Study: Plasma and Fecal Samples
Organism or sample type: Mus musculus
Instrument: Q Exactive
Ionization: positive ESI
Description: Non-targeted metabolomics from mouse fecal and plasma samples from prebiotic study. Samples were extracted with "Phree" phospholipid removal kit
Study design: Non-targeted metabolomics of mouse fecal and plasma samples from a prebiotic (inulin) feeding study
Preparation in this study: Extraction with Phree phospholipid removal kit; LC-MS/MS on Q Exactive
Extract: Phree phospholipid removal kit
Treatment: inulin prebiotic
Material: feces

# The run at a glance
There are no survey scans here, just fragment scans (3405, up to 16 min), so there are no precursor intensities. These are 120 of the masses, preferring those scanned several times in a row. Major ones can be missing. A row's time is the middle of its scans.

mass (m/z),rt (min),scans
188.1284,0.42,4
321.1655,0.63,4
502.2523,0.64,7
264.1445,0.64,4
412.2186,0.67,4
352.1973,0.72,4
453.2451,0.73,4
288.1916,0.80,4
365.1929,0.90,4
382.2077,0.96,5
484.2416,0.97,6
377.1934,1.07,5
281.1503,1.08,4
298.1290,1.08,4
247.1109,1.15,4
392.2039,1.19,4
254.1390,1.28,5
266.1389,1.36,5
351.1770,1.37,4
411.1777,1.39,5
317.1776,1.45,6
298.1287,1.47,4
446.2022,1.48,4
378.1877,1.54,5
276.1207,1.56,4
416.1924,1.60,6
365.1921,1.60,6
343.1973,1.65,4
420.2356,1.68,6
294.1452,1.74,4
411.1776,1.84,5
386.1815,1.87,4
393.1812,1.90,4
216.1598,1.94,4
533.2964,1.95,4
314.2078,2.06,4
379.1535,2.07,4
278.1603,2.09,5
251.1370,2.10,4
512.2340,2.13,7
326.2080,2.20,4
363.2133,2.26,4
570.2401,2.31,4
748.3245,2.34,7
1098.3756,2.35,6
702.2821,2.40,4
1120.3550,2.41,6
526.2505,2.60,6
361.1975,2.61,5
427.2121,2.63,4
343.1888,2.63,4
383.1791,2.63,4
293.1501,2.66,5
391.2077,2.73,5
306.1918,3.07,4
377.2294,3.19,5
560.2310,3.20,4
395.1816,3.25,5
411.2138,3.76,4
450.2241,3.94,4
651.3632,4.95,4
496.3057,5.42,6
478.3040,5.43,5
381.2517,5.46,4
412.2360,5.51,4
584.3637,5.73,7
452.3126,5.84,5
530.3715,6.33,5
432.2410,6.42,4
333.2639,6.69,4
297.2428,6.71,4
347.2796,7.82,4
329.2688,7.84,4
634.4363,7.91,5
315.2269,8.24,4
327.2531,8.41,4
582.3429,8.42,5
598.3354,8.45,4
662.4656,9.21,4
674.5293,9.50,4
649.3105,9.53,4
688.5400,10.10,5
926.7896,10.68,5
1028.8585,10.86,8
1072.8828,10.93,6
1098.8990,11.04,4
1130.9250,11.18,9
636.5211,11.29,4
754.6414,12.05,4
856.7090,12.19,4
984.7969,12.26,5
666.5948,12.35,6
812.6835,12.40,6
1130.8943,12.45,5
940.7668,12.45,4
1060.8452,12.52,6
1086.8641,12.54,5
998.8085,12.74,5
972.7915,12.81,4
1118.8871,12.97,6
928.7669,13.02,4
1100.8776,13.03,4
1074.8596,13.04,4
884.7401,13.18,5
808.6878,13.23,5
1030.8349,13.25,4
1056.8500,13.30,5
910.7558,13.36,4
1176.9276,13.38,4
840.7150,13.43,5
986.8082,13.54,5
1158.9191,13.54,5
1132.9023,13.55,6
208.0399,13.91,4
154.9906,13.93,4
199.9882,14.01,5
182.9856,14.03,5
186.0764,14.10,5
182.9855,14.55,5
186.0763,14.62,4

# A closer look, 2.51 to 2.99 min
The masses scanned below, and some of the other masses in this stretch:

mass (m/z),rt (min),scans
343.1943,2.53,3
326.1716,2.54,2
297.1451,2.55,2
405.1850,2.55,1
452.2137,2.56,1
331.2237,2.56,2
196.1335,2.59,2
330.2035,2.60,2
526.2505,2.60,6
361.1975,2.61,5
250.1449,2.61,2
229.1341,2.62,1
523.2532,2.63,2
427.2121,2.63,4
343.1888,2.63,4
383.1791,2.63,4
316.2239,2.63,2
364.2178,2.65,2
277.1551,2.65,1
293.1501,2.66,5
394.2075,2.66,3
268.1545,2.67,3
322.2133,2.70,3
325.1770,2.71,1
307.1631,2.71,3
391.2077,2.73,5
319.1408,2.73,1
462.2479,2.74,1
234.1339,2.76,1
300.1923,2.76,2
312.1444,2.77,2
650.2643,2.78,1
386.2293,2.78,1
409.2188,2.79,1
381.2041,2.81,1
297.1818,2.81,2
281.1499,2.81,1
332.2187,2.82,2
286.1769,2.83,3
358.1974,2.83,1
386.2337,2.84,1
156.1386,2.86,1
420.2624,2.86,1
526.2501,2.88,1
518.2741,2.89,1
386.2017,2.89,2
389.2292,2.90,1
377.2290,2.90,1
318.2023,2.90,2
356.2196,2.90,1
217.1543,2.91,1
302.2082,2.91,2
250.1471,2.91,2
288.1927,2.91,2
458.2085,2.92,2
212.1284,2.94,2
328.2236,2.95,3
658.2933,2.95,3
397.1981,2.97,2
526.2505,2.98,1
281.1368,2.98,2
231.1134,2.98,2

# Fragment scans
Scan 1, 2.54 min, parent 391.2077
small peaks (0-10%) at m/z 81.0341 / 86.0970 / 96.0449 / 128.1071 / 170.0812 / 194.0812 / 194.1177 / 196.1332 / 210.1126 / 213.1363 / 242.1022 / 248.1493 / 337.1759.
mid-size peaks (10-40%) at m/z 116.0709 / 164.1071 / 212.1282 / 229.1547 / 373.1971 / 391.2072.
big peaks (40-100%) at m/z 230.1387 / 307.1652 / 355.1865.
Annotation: Likely formula C17H30N2O8 ([M+H]+, ion C17H31N2O8+). Likely class: Carboxylic acids and derivatives.
Possible structures for C17H30N2O8 [M+H]+ (probability):
- CC(C)CC(NCC(=O)C(O)C(O)C(O)CO)C(=O)N1CCCC1C(=O)O (in silico) 0.15
- something else 0.85
Peak formulas, by exact mass:
- 86.0970 C5H12N+
- 116.0709 C5H10NO2+
- 164.1071 C10H14NO+
- 170.0812 C8H12NO3+
- 194.0812 C10H12NO3+
- 194.1177 C11H16NO2+
- 210.1126 C11H16NO3+
- 212.1282 C11H18NO3+
- 229.1547 C11H21N2O3+
- 230.1387 C11H20NO4+
- 242.1022 C11H16NO5+
- 248.1493 C11H22NO5+
- 307.1652 C16H23N2O4+
- 337.1759 C17H25N2O5+ (loss of 3 H2O)
- 355.1865 C17H27N2O6+ (loss of 2 H2O)
- 373.1971 C17H29N2O7+ (loss of H2O)
- 391.2072 C17H31N2O8+ (precursor)

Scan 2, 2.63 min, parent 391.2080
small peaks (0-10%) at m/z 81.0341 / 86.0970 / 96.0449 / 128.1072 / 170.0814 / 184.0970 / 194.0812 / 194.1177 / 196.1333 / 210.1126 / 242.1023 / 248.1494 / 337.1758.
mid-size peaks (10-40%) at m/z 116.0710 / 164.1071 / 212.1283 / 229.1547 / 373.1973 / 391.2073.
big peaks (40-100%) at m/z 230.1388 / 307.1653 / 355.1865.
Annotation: Likely formula C17H30N2O8 ([M+H]+, ion C17H31N2O8+). Likely class: Carboxylic acids and derivatives.
Possible structures for C17H30N2O8 [M+H]+ (probability):
- CC(C)CC(NCC(=O)C(O)C(O)C(O)CO)C(=O)N1CCCC1C(=O)O (in silico) 0.15
- something else 0.85
Peak formulas, by exact mass:
- 86.0970 C5H12N+
- 116.0710 C5H10NO2+
- 164.1071 C10H14NO+
- 184.0970 C9H14NO3+
- 194.0812 C10H12NO3+
- 194.1177 C11H16NO2+
- 210.1126 C11H16NO3+
- 212.1283 C11H18NO3+
- 229.1547 C11H21N2O3+
- 230.1388 C11H20NO4+
- 242.1023 C11H16NO5+
- 248.1494 C11H22NO5+
- 307.1653 C16H23N2O4+
- 337.1758 C17H25N2O5+ (loss of 3 H2O)
- 355.1865 C17H27N2O6+ (loss of 2 H2O)
- 373.1973 C17H29N2O7+ (loss of H2O)
- 391.2073 C17H31N2O8+ (precursor)

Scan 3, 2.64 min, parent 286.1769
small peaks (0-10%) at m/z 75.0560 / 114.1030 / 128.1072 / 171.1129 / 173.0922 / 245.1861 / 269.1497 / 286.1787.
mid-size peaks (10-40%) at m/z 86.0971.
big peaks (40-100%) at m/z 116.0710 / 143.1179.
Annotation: Likely formula C13H23N3O4 ([M+H]+, ion C13H24N3O4+). Likely class: Carboxylic acids and derivatives.
Peak formulas, by exact mass:
- 75.0560 C2H7N2O+
- 86.0971 C5H12N+
- 116.0710 C5H10NO2+
- 143.1179 C7H15N2O+
- 171.1129 C8H15N2O2+
- 286.1787 C13H24N3O4+ (precursor)

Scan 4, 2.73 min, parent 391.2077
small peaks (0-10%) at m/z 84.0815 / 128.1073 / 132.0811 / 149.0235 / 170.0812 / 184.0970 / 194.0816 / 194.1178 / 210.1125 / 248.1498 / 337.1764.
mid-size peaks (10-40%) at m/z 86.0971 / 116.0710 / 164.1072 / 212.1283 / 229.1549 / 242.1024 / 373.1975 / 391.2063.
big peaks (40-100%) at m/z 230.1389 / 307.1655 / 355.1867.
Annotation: Likely formula C17H30N2O8 ([M+H]+, ion C17H31N2O8+). Likely class: Carboxylic acids and derivatives.
Possible structures for C17H30N2O8 [M+H]+ (probability):
- CC(C)CC(NCC(=O)C(O)C(O)C(O)CO)C(=O)N1CCCC1C(=O)O (in silico) 0.15
- something else 0.85
Peak formulas, by exact mass:
- 84.0815 C5H10N+
- 86.0971 C5H12N+
- 116.0710 C5H10NO2+
- 149.0235 C8H5O3+
- 164.1072 C10H14NO+
- 212.1283 C11H18NO3+
- 229.1549 C11H21N2O3+
- 230.1389 C11H20NO4+
- 242.1024 C11H16NO5+
- 307.1655 C16H23N2O4+
- 337.1764 C17H25N2O5+ (loss of 3 H2O)
- 355.1867 C17H27N2O6+ (loss of 2 H2O)
- 373.1975 C17H29N2O7+ (loss of H2O)
- 391.2063 C17H31N2O8+ (precursor)

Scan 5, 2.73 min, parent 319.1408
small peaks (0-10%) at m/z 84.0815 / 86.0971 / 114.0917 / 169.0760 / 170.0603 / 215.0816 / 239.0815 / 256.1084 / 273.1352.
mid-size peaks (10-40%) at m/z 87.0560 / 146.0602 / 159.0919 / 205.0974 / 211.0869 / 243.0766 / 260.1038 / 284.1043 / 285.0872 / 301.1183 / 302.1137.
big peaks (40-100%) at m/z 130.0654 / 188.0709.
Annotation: [M+H]+ of C15H18N4O4; probably Asn-Trp, NC(=O)CC(N)C(=O)NC(Cc1c[nH]c2ccccc12)C(=O)O or a near isomer. Likely class: Carboxylic acids and derivatives.
Peak formulas, by exact mass:
- 84.0815 C5H10N+
- 86.0971 C5H12N+
- 87.0560 C3H7N2O+
- 114.0917 C6H12NO+
- 130.0654 C9H8N+
- 146.0602 C9H8NO+
- 159.0919 C10H11N2+
- 169.0760 C11H9N2+
- 170.0603 C11H8NO+
- 188.0709 C11H10NO2+
- 205.0974 C11H13N2O2+
- 211.0869 C13H11N2O+
- 215.0816 C12H11N2O2+
- 239.0815 C14H11N2O2+
- 243.0766 C13H11N2O3+ (loss of C2H8N2O)
- 256.1084 C14H14N3O2+ (loss of CH5NO2)
- 260.1038 C13H14N3O3+ (loss of C2H5NO)
- 273.1352 C14H17N4O2+ (loss of CH2O2)
- 284.1043 C15H14N3O3+ (loss of H2O + NH3)
- 302.1137 C15H16N3O4+ (loss of NH3)

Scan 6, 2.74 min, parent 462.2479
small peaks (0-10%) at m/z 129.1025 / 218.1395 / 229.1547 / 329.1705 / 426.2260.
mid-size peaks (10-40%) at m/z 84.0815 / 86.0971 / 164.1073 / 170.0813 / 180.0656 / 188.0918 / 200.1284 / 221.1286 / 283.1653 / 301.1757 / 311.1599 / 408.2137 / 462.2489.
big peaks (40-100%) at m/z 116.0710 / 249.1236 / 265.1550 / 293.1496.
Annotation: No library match. No formula scored well. Small ions: 129.1025 C6H13N2O+, 116.0710 C5H10NO2+, 86.0971 C5H12N+, 84.0815 C5H10N+. Commonly read as 86.0971 (leucine or isoleucine immonium), though other structures fit.

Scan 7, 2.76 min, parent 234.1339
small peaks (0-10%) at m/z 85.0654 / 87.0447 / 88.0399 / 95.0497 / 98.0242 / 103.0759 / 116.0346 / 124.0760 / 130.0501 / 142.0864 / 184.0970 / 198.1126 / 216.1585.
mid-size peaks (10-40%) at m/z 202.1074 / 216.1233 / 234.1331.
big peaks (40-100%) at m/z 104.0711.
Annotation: [M+H]+ of C10H19NO5; best candidate, uncertain: Methyl pantothenate, COC(=O)CCNC(=O)C(O)C(C)(C)CO. Likely class: Carboxylic acids and derivatives.
Possible structures for C10H19NO5 [M+H]+ (probability):
- Methyl pantothenate, COC(=O)CCNC(=O)C(O)C(C)(C)CO 0.64
- something else 0.36
Peak formulas, by exact mass:
- 85.0654 C5H9O+
- 88.0399 C3H6NO2+
- 104.0711 C4H10NO2+
- 124.0760 C7H10NO+
- 130.0501 C5H8NO3+
- 184.0970 C9H14NO3+
- 198.1126 C10H16NO3+ (loss of 2 H2O)
- 202.1074 C9H16NO4+ (loss of CH4O)
- 216.1233 C10H18NO4+ (loss of H2O)
- 234.1331 C10H20NO5+ (precursor)

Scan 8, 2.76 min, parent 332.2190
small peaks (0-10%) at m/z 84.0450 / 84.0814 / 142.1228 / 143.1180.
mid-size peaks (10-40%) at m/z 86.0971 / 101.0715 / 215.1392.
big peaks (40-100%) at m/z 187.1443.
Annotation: Likely formula C15H29N3O5 ([M+H]+, ion C15H30N3O5+). Likely class: Carboxylic acids and derivatives.
Possible structures for C15H29N3O5 [M+H]+ (probability):
- Thr-Leu-Val, CC(C)CC(NC(=O)C(N)C(C)O)C(=O)NC(C(=O)O)C(C)C 0.16
- Thr-Ile-Val, CCC(C)C(NC(=O)C(N)C(C)O)C(=O)NC(C(=O)O)C(C)C 0.11
- something else 0.73
Peak formulas, by exact mass:
- 86.0971 C5H12N+
- 101.0715 C4H9N2O+
- 142.1228 C8H16NO+
- 143.1180 C7H15N2O+
- 187.1443 C9H19N2O2+
- 215.1392 C10H19N2O3+

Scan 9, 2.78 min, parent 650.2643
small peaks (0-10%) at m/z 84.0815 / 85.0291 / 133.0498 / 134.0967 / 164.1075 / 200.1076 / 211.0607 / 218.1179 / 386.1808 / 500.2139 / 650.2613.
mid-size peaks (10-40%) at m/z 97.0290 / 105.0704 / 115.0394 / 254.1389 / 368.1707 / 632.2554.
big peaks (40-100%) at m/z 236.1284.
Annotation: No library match. Ranked ion formulas (unconfirmed): C28H44NO16+, score 0.71. Under C28H44NO16+: peaks explained: 632.2554 C28H42NO15+, 500.2139 C23H34NO11+, 368.1707 C18H26NO7+, 254.1389 C13H20NO4+, 236.1284 C13H18NO3+, 218.1179 C13H16NO2+, 200.1076 C13H14NO+, 134.0967 C9H12N+, 133.0498 C5H9O4+, 115.0394 C5H7O3+, 105.0704 C8H9+, 97.0290 C5H5O2+, 85.0291 C4H5O2+. Precursor loses H2O to 632.2554.

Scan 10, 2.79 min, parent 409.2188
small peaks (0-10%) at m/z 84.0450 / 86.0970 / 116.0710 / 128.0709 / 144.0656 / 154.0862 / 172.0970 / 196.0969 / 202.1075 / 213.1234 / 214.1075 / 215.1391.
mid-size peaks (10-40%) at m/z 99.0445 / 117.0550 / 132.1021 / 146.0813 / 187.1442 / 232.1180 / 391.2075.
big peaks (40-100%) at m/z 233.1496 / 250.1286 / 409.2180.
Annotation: Likely formula C17H32N2O9 ([M+H]+, ion C17H33N2O9+).
Peak formulas, by exact mass:
- 84.0450 C4H6NO+
- 86.0970 C5H12N+
- 99.0445 C5H7O2+
- 116.0710 C5H10NO2+
- 117.0550 C5H9O3+
- 128.0709 C6H10NO2+
- 132.1021 C6H14NO2+
- 144.0656 C6H10NO3+
- 146.0813 C6H12NO3+
- 154.0862 C8H12NO2+
- 172.0970 C8H14NO3+
- 187.1442 C9H19N2O2+
- 196.0969 C10H14NO3+
- 202.1075 C9H16NO4+
- 213.1234 C10H17N2O3+
- 214.1075 C10H16NO4+
- 215.1391 C10H19N2O3+
- 232.1180 C10H18NO5+
- 233.1496 C10H21N2O4+
- 250.1286 C10H20NO6+
- 391.2075 C17H31N2O8+ (loss of H2O)
- 409.2180 C17H33N2O9+ (precursor)

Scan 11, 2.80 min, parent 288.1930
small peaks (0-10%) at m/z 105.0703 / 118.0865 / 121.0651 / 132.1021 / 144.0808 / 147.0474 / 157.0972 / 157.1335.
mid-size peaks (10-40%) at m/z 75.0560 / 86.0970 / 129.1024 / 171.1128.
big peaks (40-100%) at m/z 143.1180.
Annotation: Likely formula C13H25N3O4 ([M+H]+, ion C13H26N3O4+).
Possible structures for C13H25N3O4 [M+H]+ (probability):
- Gly-Ile-Val, CCC(C)C(NC(=O)CN)C(=O)NC(C(=O)O)C(C)C 0.23
- Gly-Leu-Val, CC(C)CC(NC(=O)CN)C(=O)NC(C(=O)O)C(C)C 0.07
- something else 0.70
Peak formulas, by exact mass:
- 75.0560 C2H7N2O+
- 86.0970 C5H12N+
- 118.0865 C5H12NO2+
- 129.1024 C6H13N2O+
- 132.1021 C6H14NO2+
- 143.1180 C7H15N2O+
- 157.0972 C7H13N2O2+
- 171.1128 C8H15N2O2+

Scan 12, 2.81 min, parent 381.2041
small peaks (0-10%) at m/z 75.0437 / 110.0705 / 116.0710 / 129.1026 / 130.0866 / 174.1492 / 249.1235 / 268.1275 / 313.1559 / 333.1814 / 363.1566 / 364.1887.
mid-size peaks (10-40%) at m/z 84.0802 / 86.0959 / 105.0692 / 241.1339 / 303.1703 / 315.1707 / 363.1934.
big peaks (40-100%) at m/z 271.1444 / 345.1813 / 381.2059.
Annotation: Best ion formula, uncertain: C20H25N6O2+.
Peak formulas, by exact mass:
- 75.0437 C3H7O2+
- 84.0802 C5H10N+
- 86.0959 C5H12N+
- 105.0692 C8H9+
- 116.0710 C5H10NO2+
- 129.1026 C6H13N2O+
- 130.0866 C6H12NO2+
- 241.1339 C15H17N2O+
- 271.1444 C16H19N2O2+
- 303.1703 C15H21N5O2+•
- 315.1707 C16H21N5O2+•
- 333.1814 C19H21N6+ (loss of CH4O2)
- 345.1813 C20H21N6+ (loss of 2 H2O)
- 363.1934 C20H23N6O+ (loss of H2O)
- 381.2059 C20H25N6O2+ (precursor)

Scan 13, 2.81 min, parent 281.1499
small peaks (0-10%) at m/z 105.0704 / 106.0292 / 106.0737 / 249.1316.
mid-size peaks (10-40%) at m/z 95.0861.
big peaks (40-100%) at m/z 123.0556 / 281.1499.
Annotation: Best ion formula, uncertain: C14H21N2O4+.
Peak formulas, by exact mass:
- 95.0861 C7H11+
- 106.0292 C6H4NO+
- 123.0556 C6H7N2O+
- 281.1499 C14H21N2O4+ (precursor)

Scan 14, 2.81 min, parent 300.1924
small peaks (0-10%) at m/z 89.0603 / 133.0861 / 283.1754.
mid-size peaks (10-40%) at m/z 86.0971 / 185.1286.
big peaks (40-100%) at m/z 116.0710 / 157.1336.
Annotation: Likely formula C14H25N3O4 ([M+H]+, ion C14H26N3O4+). Likely class: Carboxylic acids and derivatives.
Possible structures for C14H25N3O4 [M+H]+ (probability):
- Ala-Ile-Pro, CCC(C)C(NC(=O)C(C)N)C(=O)N1CCCC1C(=O)O 0.11
- Ala-Leu-Pro, CC(C)CC(NC(=O)C(C)N)C(=O)N1CCCC1C(=O)O 0.09
- something else 0.80
Peak formulas, by exact mass:
- 86.0971 C5H12N+
- 116.0710 C5H10NO2+
- 157.1336 C8H17N2O+
- 185.1286 C9H17N2O2+

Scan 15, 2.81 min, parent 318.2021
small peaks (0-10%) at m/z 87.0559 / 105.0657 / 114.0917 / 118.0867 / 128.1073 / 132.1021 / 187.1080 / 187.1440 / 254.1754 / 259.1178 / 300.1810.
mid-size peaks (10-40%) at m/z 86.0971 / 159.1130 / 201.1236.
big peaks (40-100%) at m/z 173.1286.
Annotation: Likely formula C14H27N3O5 ([M+H]+, ion C14H28N3O5+). Likely class: Carboxylic acids and derivatives.
Possible structures for C14H27N3O5 [M+H]+ (probability):
- Ser-Val-Ile, CCC(C)C(NC(=O)C(NC(=O)C(N)CO)C(C)C)C(=O)O 0.20
- Ser-Val-Leu, CC(C)CC(NC(=O)C(NC(=O)C(N)CO)C(C)C)C(=O)O 0.15
- Ser-Leu-Val, CC(C)CC(NC(=O)C(N)CO)C(=O)NC(C(=O)O)C(C)C 0.07
- something else 0.58
Peak formulas, by exact mass:
- 86.0971 C5H12N+
- 87.0559 C3H7N2O+
- 128.1073 C7H14NO+
- 159.1130 C7H15N2O2+
- 173.1286 C8H17N2O2+
- 187.1080 C8H15N2O3+
- 201.1236 C9H17N2O3+

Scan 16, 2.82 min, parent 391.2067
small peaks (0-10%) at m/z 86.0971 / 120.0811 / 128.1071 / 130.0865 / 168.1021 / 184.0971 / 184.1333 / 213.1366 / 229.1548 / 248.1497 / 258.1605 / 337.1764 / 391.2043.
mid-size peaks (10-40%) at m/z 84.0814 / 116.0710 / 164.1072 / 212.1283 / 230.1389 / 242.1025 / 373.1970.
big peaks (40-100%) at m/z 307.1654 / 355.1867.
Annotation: Likely formula C17H30N2O8 ([M+H]+, ion C17H31N2O8+). Likely class: Carboxylic acids and derivatives.
Possible structures for C17H30N2O8 [M+H]+ (probability):
- CC(C)CC(NCC(=O)C(O)C(O)C(O)CO)C(=O)N1CCCC1C(=O)O (in silico) 0.15
- something else 0.85
Peak formulas, by exact mass:
- 84.0814 C5H10N+
- 86.0971 C5H12N+
- 116.0710 C5H10NO2+
- 130.0865 C6H12NO2+
- 164.1072 C10H14NO+
- 184.0971 C9H14NO3+
- 212.1283 C11H18NO3+
- 229.1548 C11H21N2O3+
- 230.1389 C11H20NO4+
- 242.1025 C11H16NO5+
- 307.1654 C16H23N2O4+
- 355.1867 C17H27N2O6+ (loss of 2 H2O)
- 373.1970 C17H29N2O7+ (loss of H2O)
- 391.2043 C17H31N2O8+ (precursor)

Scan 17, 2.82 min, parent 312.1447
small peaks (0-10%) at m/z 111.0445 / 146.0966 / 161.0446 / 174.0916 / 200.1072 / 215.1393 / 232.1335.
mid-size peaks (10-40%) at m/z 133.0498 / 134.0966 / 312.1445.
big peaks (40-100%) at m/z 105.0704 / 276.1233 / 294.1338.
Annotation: Likely formula C15H21NO6 ([M+H]+, ion C15H22NO6+).
Peak formulas, by exact mass:
- 105.0704 C8H9+
- 111.0445 C6H7O2+
- 133.0498 C5H9O4+
- 134.0966 C9H12N+
- 200.1072 C13H14NO+
- 276.1233 C15H18NO4+ (loss of 2 H2O)
- 294.1338 C15H20NO5+ (loss of H2O)
- 312.1445 C15H22NO6+ (precursor)

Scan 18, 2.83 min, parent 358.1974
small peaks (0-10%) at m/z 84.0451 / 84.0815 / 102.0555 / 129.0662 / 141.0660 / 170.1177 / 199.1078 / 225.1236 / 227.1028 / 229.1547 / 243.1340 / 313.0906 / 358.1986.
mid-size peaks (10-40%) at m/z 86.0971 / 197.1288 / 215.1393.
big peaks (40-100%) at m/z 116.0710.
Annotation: [M+H]+ of C16H27N3O6; a weak lead is Glu-Leu-Pro, CC(C)CC(NC(=O)C(N)CCC(=O)O)C(=O)N1CCCC1C(=O)O or something close to it. Likely class: Carboxylic acids and derivatives.
Possible structures for C16H27N3O6 [M+H]+ (probability):
- Glu-Leu-Pro, CC(C)CC(NC(=O)C(N)CCC(=O)O)C(=O)N1CCCC1C(=O)O 0.27
- Glu-Ile-Pro, CCC(C)C(NC(=O)C(N)CCC(=O)O)C(=O)N1CCCC1C(=O)O 0.12
- something else 0.61
Peak formulas, by exact mass:
- 84.0451 C4H6NO+
- 86.0971 C5H12N+
- 102.0555 C4H8NO2+
- 116.0710 C5H10NO2+
- 129.0662 C5H9N2O2+
- 197.1288 C10H17N2O2+
- 215.1393 C10H19N2O3+
- 225.1236 C11H17N2O3+
- 243.1340 C11H19N2O4+
- 358.1986 C16H28N3O6+ (precursor)

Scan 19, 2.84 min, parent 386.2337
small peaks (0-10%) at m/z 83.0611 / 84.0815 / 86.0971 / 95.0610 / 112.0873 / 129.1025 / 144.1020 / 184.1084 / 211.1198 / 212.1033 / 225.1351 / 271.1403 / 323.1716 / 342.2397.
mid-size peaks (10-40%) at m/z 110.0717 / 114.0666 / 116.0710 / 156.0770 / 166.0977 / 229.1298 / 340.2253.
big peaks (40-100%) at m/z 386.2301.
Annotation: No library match. No formula scored well. Small ions: 166.0977 C8H12N3O+, 156.0770 C6H10N3O2+, 129.1025 C6H13N2O+, 116.0710 C5H10NO2+, 112.0873 C5H10N3+, 95.0610 C5H7N2+, 86.0971 C5H12N+, 84.0815 C5H10N+, 83.0611 C4H7N2+. Commonly read as 86.0971 (leucine or isoleucine immonium), though other structures fit.

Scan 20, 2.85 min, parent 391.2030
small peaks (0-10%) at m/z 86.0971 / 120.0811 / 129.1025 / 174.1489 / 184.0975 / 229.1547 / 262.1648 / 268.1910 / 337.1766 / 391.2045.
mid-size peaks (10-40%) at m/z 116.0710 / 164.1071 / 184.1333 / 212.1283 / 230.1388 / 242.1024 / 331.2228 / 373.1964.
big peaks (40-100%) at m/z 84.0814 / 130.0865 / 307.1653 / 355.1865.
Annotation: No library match. No formula scored well. Small ions: 130.0865 C6H12NO2+, 120.0811 C8H10N+, 116.0710 C5H10NO2+, 86.0971 C5H12N+, 84.0814 C5H10N+. Commonly read as 84.0814 (lysine or pipecolate immonium), though other structures fit.

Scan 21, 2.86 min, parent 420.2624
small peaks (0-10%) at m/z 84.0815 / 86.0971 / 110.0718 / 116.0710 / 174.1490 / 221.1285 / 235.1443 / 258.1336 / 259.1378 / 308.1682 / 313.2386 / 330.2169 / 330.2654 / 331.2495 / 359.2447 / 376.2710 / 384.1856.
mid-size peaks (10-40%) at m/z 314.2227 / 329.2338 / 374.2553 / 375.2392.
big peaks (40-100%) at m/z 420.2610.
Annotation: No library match. No formula scored well. Small ions: 116.0710 C5H10NO2+, 86.0971 C5H12N+, 84.0815 C5H10N+.

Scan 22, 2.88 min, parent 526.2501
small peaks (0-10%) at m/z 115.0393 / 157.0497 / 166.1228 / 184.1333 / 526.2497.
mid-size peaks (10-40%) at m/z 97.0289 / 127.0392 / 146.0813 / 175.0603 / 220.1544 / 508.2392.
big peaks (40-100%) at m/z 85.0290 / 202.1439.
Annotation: Level 4: C22H39NO13 | [M+H]+.
Peak formulas, by exact mass:
- 85.0290 C4H5O2+
- 97.0289 C5H5O2+
- 115.0393 C5H7O3+
- 127.0392 C6H7O3+
- 146.0813 C6H12NO3+
- 157.0497 C7H9O4+
- 175.0603 C7H11O5+
- 202.1439 C10H20NO3+
- 220.1544 C10H22NO4+
- 508.2392 C22H38NO12+ (loss of H2O)
- 526.2497 C22H40NO13+ (precursor)

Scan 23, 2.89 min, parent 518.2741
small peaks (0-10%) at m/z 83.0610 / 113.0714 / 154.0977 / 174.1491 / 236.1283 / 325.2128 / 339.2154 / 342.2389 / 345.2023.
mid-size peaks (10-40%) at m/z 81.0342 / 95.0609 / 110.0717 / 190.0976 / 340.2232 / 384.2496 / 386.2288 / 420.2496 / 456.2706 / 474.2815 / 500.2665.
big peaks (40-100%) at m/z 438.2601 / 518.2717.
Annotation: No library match. No formula scored well. Small ions: 154.0977 C7H12N3O+, 113.0714 C5H9N2O+, 95.0609 C5H7N2+, 83.0610 C4H7N2+, 81.0342 C5H5O+.

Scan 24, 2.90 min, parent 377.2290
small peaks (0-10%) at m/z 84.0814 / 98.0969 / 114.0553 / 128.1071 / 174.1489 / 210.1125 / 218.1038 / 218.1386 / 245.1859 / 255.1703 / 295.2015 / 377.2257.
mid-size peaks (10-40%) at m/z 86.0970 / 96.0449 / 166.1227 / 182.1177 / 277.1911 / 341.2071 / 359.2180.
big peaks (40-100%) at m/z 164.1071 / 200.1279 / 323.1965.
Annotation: Likely formula C17H32N2O7 ([M+H]+, ion C17H33N2O7+).
Peak formulas, by exact mass:
- 86.0970 C5H12N+
- 96.0449 C5H6NO+
- 164.1071 C10H14NO+
- 166.1227 C10H16NO+
- 174.1489 C9H20NO2+
- 182.1177 C10H16NO2+
- 200.1279 C10H18NO3+
- 218.1386 C10H20NO4+
- 245.1859 C12H25N2O3+
- 255.1703 C13H23N2O3+
- 277.1911 C16H25N2O2+
- 295.2015 C16H27N2O3+
- 323.1965 C17H27N2O4+ (loss of 3 H2O)
- 341.2071 C17H29N2O5+ (loss of 2 H2O)
- 359.2180 C17H31N2O6+ (loss of H2O)
- 377.2257 C17H33N2O7+ (precursor)

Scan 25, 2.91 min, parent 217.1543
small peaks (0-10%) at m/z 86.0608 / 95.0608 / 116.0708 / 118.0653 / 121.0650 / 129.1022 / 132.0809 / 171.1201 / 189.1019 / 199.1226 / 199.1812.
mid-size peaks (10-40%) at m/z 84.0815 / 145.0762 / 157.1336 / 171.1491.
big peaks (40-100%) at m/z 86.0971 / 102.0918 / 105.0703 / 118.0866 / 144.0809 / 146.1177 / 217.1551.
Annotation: Likely formula C10H20N2O3 ([M+H]+, ion C10H21N2O3+). Likely class: Carboxylic acids and derivatives.
Peak formulas, by exact mass:
- 84.0815 C5H10N+
- 86.0608 C4H8NO+
- 86.0971 C5H12N+
- 102.0918 C5H12NO+
- 105.0703 C8H9+
- 116.0708 C5H10NO2+
- 118.0866 C5H12NO2+ (loss of C5H9NO)
- 132.0809 C9H10N+
- 146.1177 C7H16NO2+ (loss of C3H5NO)
- 157.1336 C8H17N2O+ (loss of C2H4O2)
- 171.1491 C9H19N2O+ (loss of CH2O2)
- 217.1551 C10H21N2O3+ (precursor)

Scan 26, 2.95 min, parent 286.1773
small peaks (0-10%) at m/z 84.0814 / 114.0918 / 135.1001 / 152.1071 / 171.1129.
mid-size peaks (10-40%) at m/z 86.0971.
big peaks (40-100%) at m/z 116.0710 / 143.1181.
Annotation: Likely formula C13H23N3O4 ([M+H]+, ion C13H24N3O4+). Likely class: Carboxylic acids and derivatives.
Possible structures for C13H23N3O4 [M+H]+ (probability):
- Gly-Leu-Pro, CC(C)CC(NC(=O)CN)C(=O)N1CCCC1C(=O)O 0.14
- Ala-Val-Pro, CC(N)C(=O)NC(C(=O)N1CCCC1C(=O)O)C(C)C 0.09
- Gly-Ile-Pro, CCC(C)C(NC(=O)CN)C(=O)N1CCCC1C(=O)O 0.06
- CC(C)CC(N)C(=O)NCC(=O)N1CCCC1C(=O)O 0.06
- Val-Ala-Pro, CC(NC(=O)C(N)C(C)C)C(=O)N1CCCC1C(=O)O 0.03
- something else 0.62
Peak formulas, by exact mass:
- 86.0971 C5H12N+
- 114.0918 C6H12NO+
- 116.0710 C5H10NO2+
- 143.1181 C7H15N2O+
- 171.1129 C8H15N2O2+

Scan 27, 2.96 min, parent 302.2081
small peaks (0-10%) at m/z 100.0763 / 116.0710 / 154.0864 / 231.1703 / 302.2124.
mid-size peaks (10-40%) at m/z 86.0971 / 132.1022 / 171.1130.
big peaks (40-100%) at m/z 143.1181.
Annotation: Likely formula C14H27N3O4 ([M+H]+, ion C14H28N3O4+).
Possible structures for C14H27N3O4 [M+H]+ (probability):
- Ala-Val-Leu, CC(C)CC(NC(=O)C(NC(=O)C(C)N)C(C)C)C(=O)O 0.09
- Ala-Val-Ile, CCC(C)C(NC(=O)C(NC(=O)C(C)N)C(C)C)C(=O)O 0.06
- something else 0.85
Peak formulas, by exact mass:
- 86.0971 C5H12N+
- 132.1022 C6H14NO2+
- 143.1181 C7H15N2O+
- 171.1130 C8H15N2O2+

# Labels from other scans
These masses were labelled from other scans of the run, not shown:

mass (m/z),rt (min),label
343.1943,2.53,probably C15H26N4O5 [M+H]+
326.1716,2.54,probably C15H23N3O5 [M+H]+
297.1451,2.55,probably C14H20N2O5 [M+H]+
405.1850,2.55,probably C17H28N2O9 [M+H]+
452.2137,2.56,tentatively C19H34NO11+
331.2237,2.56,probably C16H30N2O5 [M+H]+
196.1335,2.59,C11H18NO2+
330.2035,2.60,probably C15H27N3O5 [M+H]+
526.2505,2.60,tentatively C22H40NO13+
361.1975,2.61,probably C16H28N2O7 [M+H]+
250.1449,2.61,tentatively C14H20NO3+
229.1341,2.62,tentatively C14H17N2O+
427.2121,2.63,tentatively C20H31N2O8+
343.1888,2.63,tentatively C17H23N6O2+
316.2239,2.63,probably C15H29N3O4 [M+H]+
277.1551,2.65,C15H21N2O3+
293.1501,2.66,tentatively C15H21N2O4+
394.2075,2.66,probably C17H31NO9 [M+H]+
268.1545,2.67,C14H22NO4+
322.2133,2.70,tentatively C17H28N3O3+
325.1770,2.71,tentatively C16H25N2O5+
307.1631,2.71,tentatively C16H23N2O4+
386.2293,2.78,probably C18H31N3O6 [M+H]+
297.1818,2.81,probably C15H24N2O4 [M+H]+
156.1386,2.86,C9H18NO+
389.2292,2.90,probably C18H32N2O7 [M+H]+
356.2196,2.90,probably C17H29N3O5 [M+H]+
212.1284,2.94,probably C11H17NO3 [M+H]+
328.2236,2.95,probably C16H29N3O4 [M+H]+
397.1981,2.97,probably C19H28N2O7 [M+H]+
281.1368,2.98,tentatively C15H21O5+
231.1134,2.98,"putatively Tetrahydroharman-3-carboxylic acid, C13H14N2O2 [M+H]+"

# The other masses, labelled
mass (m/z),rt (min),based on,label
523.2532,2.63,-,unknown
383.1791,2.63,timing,probably [M+Na]+ of the molecule that gives 361.1975 (C16H28N2O7)
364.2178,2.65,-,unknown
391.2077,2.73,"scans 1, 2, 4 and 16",probably C17H30N2O8 [M+H]+
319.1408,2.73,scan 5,"likely Asn-Trp or an isomer, C15H18N4O4 [M+H]+"
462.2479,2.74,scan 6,unknown
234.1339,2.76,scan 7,"tentatively Methyl pantothenate, C10H19NO5 [M+H]+"
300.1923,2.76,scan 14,probably C14H25N3O4 [M+H]+
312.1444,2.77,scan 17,probably C15H21NO6 [M+H]+
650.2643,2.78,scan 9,unknown
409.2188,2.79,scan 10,probably C17H32N2O9 [M+H]+
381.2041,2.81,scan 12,tentatively C20H25N6O2+
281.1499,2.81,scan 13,tentatively C14H21N2O4+
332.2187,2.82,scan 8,probably C15H29N3O5 [M+H]+
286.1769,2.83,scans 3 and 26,probably C13H23N3O4 [M+H]+
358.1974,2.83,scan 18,"tentatively Glu-Leu-Pro or an isomer, C16H27N3O6 [M+H]+"
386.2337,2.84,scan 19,unknown
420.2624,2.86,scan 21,unknown
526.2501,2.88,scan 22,probably C22H39NO13 [M+H]+
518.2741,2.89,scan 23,unknown
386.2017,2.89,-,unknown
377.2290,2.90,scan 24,probably C17H32N2O7 [M+H]+
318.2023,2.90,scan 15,probably C14H27N3O5 [M+H]+
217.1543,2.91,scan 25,probably C10H20N2O3 [M+H]+
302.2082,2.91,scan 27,probably C14H27N3O4 [M+H]+
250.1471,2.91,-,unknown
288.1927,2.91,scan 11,probably C13H25N3O4 [M+H]+
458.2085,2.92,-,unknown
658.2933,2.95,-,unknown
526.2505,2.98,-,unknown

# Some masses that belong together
- At 2.61 min, 2 masses probably come from one molecule, C16H28N2O7: 361.1975 [M+H]+ and 383.1791 [M+Na]+.